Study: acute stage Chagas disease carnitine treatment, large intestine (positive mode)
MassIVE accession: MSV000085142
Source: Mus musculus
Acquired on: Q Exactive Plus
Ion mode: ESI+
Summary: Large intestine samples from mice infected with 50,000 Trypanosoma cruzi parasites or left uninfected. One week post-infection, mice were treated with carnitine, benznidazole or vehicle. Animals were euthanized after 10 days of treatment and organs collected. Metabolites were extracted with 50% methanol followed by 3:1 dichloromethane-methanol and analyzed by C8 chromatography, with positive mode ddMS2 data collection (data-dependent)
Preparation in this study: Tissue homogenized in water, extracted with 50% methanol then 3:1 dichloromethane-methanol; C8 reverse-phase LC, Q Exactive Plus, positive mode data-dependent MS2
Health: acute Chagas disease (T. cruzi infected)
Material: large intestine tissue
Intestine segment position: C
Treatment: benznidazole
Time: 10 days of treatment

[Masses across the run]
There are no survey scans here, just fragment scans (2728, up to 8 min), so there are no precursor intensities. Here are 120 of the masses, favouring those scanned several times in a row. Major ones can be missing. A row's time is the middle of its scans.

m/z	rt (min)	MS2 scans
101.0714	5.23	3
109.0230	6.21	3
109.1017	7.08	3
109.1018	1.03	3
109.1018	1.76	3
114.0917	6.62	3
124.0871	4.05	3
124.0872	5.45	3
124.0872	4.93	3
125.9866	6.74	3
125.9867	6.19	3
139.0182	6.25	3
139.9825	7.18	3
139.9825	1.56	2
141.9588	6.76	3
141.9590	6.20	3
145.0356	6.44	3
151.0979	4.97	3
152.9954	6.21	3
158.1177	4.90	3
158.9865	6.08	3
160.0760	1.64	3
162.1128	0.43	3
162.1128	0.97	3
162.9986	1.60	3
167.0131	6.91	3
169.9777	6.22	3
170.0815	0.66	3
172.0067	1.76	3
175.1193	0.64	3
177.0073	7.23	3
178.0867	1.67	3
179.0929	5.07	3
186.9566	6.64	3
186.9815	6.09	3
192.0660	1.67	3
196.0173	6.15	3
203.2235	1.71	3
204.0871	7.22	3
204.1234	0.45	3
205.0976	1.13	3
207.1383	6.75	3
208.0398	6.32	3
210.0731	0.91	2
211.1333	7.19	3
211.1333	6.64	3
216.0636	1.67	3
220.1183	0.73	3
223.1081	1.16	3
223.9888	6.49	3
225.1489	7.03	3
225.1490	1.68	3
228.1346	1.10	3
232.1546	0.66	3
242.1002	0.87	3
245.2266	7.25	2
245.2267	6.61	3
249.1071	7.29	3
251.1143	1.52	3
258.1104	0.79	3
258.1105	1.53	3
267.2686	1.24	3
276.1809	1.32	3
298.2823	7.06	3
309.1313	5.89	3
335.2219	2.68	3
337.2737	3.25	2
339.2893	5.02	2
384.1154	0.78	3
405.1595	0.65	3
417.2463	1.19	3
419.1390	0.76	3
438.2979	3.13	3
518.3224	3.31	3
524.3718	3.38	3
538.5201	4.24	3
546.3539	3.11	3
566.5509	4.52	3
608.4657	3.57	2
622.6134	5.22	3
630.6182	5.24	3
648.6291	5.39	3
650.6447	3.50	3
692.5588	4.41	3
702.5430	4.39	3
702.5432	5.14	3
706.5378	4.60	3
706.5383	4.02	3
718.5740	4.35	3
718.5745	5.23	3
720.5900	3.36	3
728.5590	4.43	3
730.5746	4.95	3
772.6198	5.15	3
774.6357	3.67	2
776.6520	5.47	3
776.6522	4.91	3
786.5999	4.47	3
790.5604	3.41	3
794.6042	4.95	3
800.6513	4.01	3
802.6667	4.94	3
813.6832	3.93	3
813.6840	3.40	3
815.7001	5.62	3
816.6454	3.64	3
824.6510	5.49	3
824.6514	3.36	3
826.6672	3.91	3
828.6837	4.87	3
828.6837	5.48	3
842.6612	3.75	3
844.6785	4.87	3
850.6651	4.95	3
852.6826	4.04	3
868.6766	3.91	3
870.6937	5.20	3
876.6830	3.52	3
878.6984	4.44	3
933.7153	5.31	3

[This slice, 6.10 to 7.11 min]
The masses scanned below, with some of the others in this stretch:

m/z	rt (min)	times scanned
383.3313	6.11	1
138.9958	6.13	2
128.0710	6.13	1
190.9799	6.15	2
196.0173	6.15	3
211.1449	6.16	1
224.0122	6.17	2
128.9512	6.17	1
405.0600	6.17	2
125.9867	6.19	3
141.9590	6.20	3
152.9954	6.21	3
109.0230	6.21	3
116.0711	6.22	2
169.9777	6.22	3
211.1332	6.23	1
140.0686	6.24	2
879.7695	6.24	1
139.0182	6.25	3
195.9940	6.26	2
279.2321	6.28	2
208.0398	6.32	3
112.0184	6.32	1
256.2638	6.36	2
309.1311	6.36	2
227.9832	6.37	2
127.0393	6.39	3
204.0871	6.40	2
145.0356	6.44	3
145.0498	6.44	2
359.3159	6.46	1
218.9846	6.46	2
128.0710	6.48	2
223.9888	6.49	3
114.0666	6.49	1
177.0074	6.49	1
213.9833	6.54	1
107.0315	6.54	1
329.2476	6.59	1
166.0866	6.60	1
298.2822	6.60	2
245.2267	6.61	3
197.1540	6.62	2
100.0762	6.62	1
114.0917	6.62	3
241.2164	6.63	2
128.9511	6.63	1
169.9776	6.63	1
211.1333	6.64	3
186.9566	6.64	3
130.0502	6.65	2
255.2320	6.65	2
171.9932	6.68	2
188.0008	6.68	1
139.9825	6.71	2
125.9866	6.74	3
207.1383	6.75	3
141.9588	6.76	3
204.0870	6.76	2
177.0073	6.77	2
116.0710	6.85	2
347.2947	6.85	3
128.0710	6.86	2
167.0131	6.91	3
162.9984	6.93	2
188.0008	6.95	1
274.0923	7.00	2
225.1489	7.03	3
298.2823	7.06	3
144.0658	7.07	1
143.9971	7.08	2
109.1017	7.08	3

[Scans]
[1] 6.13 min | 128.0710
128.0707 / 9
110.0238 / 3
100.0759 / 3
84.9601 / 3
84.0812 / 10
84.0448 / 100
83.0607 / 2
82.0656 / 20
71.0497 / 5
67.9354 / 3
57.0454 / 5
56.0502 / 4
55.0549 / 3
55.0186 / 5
Level 3: related to the [M+H-H2O]+ ion of 5-aminopentanoate, NCCCCC(=O)O, with +CO (+27.9949 Da). Ion formula C6H10NO2+. The link is tentative.
Assigned peaks:
- m/z 55.0549 C4H7+
- m/z 56.0502 C3H6N+
- m/z 82.0656 C5H8N+
- m/z 84.0448 C4H6NO+
- m/z 100.0759 C5H10NO+
- m/z 128.0707 C6H10NO2+ precursor

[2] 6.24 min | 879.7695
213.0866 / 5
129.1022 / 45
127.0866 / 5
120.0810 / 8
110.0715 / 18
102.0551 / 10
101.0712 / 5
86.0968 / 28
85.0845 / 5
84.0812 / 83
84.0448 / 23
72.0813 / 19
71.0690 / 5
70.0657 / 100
Low-mass fragments fit 120.0810 C8H10N+, 110.0715 C5H8N3+, 102.0551 C4H8NO2+, 86.0968 C5H12N+, 84.0812 C5H10N+, 84.0448 C4H6NO+, 72.0813 C4H10N+, 70.0657 C4H8N+.

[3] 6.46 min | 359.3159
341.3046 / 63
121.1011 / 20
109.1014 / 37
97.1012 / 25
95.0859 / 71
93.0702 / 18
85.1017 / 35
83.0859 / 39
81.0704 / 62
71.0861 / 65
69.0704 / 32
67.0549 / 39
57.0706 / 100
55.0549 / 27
[M+H]+ of C21H42O4. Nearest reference: MG 18:0; the fit is partial. The spectrum gives chain length, not branching or attachment site.
Assigned peaks:
- m/z 55.0549 C4H7+
- m/z 57.0706 C4H9+
- m/z 67.0549 C5H7+
- m/z 69.0704 C5H9+
- m/z 71.0861 C5H11+
- m/z 81.0704 C6H9+
- m/z 83.0859 C6H11+
- m/z 85.1017 C6H13+
- m/z 95.0859 C7H11+
- m/z 97.1012 C7H13+
- m/z 109.1014 C8H13+
- m/z 121.1011 C9H13+
- m/z 341.3046 C21H41O3+

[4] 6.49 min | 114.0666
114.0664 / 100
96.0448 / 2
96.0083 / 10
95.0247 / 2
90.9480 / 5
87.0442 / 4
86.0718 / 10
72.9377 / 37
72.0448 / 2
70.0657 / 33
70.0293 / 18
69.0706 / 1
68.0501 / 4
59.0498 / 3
Tentative composition C4H8N3O+.

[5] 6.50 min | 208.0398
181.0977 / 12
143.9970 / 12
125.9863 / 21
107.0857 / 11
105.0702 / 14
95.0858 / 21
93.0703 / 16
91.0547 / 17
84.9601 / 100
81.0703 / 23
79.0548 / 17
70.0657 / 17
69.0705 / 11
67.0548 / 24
Reads as inorganic or metal-containing ion. This scan alone may not settle the call. Confidence 0.78.

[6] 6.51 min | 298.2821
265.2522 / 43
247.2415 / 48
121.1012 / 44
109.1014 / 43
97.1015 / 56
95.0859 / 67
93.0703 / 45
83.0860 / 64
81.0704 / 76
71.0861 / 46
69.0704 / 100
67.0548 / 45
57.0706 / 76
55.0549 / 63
Low-mass fragments fit 97.1015 C7H13+, 95.0859 C7H11+, 93.0703 C7H9+, 83.0860 C6H11+, 81.0704 C6H9+, 71.0861 C5H11+, 69.0704 C5H9+, 67.0548 C5H7+, 57.0706 C4H9+, 55.0549 C4H7+.

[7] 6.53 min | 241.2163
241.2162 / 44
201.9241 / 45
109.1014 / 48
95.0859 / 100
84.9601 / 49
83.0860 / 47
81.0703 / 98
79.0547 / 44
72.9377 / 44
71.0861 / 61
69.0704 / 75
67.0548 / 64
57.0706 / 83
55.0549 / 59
Low-mass fragments fit 109.1014 C8H13+, 95.0859 C7H11+, 83.0860 C6H11+, 81.0703 C6H9+, 71.0861 C5H11+, 69.0704 C5H9+, 67.0548 C5H7+, 57.0706 C4H9+, 55.0549 C4H7+.

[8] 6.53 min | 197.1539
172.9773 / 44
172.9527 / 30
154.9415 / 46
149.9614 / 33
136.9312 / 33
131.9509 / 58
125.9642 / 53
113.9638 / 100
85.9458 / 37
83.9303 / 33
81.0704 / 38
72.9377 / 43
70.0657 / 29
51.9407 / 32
Low-mass fragments fit 81.0704 C6H9+.

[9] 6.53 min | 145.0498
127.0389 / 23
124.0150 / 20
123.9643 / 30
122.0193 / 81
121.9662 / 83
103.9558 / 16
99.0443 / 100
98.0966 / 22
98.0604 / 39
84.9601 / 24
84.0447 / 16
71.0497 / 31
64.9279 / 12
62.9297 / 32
Ion formula C6H9O4+; adduct and structure open. Much of the strong signal is not assigned to this ion.

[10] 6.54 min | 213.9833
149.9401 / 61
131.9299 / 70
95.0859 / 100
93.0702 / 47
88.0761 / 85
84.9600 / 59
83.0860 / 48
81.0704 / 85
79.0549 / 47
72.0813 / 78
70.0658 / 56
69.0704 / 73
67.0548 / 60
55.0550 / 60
Reads as inorganic or metal-containing ion. This scan alone may not settle the call. Confidence 0.78.

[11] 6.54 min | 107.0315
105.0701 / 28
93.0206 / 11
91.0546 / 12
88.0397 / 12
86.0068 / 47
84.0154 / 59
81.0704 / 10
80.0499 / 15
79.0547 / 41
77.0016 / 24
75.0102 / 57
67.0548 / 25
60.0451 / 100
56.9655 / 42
Not annotated.

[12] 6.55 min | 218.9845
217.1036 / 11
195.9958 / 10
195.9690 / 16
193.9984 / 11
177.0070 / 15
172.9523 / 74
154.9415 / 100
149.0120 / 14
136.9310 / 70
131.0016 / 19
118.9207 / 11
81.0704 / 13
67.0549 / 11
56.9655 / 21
Reads as inorganic or metal-containing ion. This scan alone may not settle the call. Confidence 0.78.

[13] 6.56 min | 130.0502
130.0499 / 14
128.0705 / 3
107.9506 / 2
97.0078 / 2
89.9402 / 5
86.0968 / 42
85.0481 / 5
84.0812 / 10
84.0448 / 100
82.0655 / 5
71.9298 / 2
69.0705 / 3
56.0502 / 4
Likely Pyroglutamic acid, O=C1CCC(C(=O)O)N1 or a close isomer (C5H7NO3, [M+H]+). Confidence 0.78.
Assigned peaks:
- m/z 56.0502 C3H6N+
- m/z 84.0448 C4H6NO+
- m/z 130.0499 C5H8NO3+ precursor
Ranked candidates for C5H7NO3 [M+H]+:
- Pyroglutamic acid, O=C1CCC(C(=O)O)N1 (0.44)
- 4-hydroxy-2,3-dihydro-1H-pyrrole-2-carboxylic acid, O=C(O)C1CC(O)=CN1 (0.03)
- something else (0.53)

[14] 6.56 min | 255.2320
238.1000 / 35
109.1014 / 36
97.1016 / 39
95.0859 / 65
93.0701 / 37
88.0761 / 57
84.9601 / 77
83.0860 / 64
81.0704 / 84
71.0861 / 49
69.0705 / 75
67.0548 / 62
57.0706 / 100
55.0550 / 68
Low-mass fragments fit 109.1014 C8H13+, 97.1016 C7H13+, 95.0859 C7H11+, 83.0860 C6H11+, 81.0704 C6H9+, 71.0861 C5H11+, 69.0705 C5H9+, 67.0548 C5H7+, 57.0706 C4H9+, 55.0550 C4H7+.

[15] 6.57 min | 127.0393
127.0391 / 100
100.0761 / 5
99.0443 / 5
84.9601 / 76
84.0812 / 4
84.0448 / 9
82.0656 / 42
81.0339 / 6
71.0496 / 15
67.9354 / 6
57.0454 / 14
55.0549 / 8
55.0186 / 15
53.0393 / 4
Ion formula C6H7O3+; adduct and structure open. Another ion of the same compound would help confirm this.

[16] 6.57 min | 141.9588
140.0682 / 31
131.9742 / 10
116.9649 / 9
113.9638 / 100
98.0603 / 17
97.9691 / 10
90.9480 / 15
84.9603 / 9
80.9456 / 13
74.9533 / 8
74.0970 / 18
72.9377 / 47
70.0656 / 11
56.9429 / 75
Reads as iron adduct ion (FeC3H4NO2+). Confidence 0.97.

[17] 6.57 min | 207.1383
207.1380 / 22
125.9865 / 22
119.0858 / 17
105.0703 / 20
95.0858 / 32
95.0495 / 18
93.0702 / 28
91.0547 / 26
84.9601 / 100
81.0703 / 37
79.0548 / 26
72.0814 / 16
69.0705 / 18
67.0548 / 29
Low-mass fragments fit 119.0858 C9H11+, 105.0703 C8H9+, 95.0858 C7H11+, 95.0495 C6H7O+, 93.0702 C7H9+, 91.0547 C7H7+, 81.0703 C6H9+, 79.0548 C6H7+, 72.0814 C4H10N+, 69.0705 C5H9+, 67.0548 C5H7+.

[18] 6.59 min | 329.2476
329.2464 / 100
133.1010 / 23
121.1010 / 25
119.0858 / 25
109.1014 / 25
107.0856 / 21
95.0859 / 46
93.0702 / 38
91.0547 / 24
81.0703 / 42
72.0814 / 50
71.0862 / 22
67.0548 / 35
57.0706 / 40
Ion formula C22H33O2+; adduct and structure open. Confidence 1.00.
Assigned peaks:
- m/z 57.0706 C4H9+
- m/z 67.0548 C5H7+
- m/z 71.0862 C5H11+
- m/z 81.0703 C6H9+
- m/z 91.0547 C7H7+
- m/z 93.0702 C7H9+
- m/z 95.0859 C7H11+
- m/z 107.0856 C8H11+
- m/z 109.1014 C8H13+
- m/z 119.0858 C9H11+
- m/z 121.1010 C9H13+
- m/z 133.1010 C10H13+
- m/z 329.2464 C22H33O2+ precursor

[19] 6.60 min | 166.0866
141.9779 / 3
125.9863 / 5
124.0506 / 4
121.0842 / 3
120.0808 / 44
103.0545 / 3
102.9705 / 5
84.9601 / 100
Mass differences fit CH2O2 to 120.0808. Low-mass fragments fit 120.0808 C8H10N+.

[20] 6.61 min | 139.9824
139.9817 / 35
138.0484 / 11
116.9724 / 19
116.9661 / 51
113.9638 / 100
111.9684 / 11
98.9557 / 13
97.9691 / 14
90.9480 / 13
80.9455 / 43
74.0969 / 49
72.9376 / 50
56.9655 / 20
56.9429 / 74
Reads as inorganic or metal-containing ion. Confidence 0.80.

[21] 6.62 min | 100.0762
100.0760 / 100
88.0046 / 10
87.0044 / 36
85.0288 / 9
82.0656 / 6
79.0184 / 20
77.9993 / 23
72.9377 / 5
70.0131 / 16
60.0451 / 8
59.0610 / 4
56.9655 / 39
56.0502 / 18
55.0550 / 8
Ion C5H10NO+, likely [M+H]+ of C5H9NO; structure open.

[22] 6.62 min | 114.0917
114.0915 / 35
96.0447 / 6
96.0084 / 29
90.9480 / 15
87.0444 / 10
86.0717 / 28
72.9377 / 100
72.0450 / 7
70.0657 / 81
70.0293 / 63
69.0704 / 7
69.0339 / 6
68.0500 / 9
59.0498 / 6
Ion formula C6H12NO+; adduct and structure open. May be an in-source fragment.

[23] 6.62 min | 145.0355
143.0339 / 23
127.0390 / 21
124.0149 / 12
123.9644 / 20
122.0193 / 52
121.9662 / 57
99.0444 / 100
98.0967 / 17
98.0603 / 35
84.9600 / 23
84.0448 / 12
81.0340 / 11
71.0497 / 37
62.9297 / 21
Low-mass fragments fit 99.0444 C5H7O2+, 84.0448 C4H6NO+.

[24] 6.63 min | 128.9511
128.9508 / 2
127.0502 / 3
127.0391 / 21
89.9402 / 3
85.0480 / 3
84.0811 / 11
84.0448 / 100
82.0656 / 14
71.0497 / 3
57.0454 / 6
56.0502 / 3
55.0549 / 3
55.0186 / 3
No confident match or formula.

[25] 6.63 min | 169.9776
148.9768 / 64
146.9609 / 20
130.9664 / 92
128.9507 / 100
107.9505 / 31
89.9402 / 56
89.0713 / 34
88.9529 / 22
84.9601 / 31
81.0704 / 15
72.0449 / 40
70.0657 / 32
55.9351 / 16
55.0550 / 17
Reads as inorganic or metal-containing ion. Confidence 0.80.

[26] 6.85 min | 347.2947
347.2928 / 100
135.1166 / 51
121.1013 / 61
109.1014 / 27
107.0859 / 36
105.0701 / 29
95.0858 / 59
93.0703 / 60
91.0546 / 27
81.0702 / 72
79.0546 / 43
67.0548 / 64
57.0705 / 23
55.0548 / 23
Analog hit: FA 20:3;O | [M+H-H2O]+ | delta +42.0470 | +C3H6. Ion formula C23H39O2+. Suggests C3H6 more (longer chain). Treat the relationship as a lead only.
Assigned peaks:
- m/z 55.0548 C4H7+
- m/z 57.0705 C4H9+
- m/z 67.0548 C5H7+
- m/z 79.0546 C6H7+
- m/z 81.0702 C6H9+
- m/z 91.0546 C7H7+
- m/z 93.0703 C7H9+
- m/z 95.0858 C7H11+
- m/z 105.0701 C8H9+
- m/z 107.0859 C8H11+
- m/z 109.1014 C8H13+
- m/z 121.1013 C9H13+
- m/z 135.1166 C10H15+
- m/z 347.2928 C23H39O2+ precursor

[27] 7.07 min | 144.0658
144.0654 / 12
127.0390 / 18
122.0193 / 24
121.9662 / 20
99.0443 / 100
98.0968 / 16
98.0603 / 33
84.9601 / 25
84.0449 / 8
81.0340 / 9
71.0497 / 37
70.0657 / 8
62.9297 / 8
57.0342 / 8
Ion formula C6H10NO3+; adduct and structure open. Confidence 1.00.
Assigned peaks:
- m/z 57.0342 C3H5O+
- m/z 71.0497 C4H7O+
- m/z 81.0340 C5H5O+
- m/z 99.0443 C5H7O2+
- m/z 127.0390 C6H7O3+
- m/z 144.0654 C6H10NO3+ precursor

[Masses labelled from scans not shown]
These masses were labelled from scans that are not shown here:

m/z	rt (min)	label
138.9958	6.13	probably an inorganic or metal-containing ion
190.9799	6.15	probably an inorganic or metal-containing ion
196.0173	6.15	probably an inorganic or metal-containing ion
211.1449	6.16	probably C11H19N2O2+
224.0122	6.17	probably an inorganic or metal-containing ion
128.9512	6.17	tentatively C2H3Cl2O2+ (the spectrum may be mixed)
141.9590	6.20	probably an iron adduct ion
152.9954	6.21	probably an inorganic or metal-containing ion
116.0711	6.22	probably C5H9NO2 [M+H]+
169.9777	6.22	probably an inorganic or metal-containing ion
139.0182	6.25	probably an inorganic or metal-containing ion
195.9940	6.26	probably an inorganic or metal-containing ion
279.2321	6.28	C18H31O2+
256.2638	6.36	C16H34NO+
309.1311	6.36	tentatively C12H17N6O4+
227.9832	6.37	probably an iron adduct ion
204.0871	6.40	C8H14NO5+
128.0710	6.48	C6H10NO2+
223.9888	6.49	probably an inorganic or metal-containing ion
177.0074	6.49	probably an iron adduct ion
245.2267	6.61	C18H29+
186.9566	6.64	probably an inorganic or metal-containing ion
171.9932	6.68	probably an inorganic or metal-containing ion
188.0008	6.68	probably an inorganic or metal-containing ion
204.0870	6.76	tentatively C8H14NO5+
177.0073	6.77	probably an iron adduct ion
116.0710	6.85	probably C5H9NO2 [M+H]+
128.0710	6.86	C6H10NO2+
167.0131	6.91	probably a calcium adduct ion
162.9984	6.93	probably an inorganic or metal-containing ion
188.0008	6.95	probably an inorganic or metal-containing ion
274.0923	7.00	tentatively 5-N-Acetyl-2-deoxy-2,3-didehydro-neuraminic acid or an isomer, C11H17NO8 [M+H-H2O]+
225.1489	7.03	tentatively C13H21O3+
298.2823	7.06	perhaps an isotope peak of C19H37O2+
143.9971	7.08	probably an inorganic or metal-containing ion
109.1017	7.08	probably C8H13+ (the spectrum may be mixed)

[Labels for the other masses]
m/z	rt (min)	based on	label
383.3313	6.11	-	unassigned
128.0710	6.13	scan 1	C6H10NO2+
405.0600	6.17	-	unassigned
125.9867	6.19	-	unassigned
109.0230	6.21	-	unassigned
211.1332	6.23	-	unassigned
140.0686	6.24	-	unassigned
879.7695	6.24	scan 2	unassigned
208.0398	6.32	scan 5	probably an inorganic or metal-containing ion
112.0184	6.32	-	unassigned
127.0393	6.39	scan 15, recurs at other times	probably C6H7O3+ (perhaps background, or a peak's tail)
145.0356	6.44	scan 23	unassigned
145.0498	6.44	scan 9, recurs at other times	probably C6H9O4+ (the spectrum may be mixed) (perhaps background, or a peak's tail)
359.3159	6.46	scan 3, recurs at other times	tentatively MG 18:0 or an isomer, C21H42O4 [M+H]+ (perhaps background, or a peak's tail)
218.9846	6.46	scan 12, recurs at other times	probably an inorganic or metal-containing ion (perhaps background, or a peak's tail)
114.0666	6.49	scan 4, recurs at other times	tentatively C4H8N3O+ (perhaps background, or a peak's tail)
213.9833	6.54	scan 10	probably an inorganic or metal-containing ion
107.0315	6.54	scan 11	unassigned
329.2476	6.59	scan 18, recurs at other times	C22H33O2+ (perhaps background, or a peak's tail)
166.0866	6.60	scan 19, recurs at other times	unassigned (perhaps background, or a peak's tail)
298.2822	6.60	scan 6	unassigned
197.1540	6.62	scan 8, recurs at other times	unassigned (perhaps background, or a peak's tail)
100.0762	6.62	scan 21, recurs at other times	probably C5H9NO [M+H]+ (perhaps background, or a peak's tail)
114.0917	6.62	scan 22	probably C6H12NO+
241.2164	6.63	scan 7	unassigned
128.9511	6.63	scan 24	unassigned
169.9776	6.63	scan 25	probably an inorganic or metal-containing ion
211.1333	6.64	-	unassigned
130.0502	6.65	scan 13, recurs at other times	likely Pyroglutamic acid or an isomer, C5H7NO3 [M+H]+ (perhaps background, or a peak's tail)
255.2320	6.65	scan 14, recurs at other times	unassigned (perhaps background, or a peak's tail)
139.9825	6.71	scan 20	probably an inorganic or metal-containing ion
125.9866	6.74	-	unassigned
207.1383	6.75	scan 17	unassigned
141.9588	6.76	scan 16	probably an iron adduct ion
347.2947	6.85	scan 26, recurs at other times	C23H39O2+ (perhaps background, or a peak's tail)
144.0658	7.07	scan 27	C6H10NO3+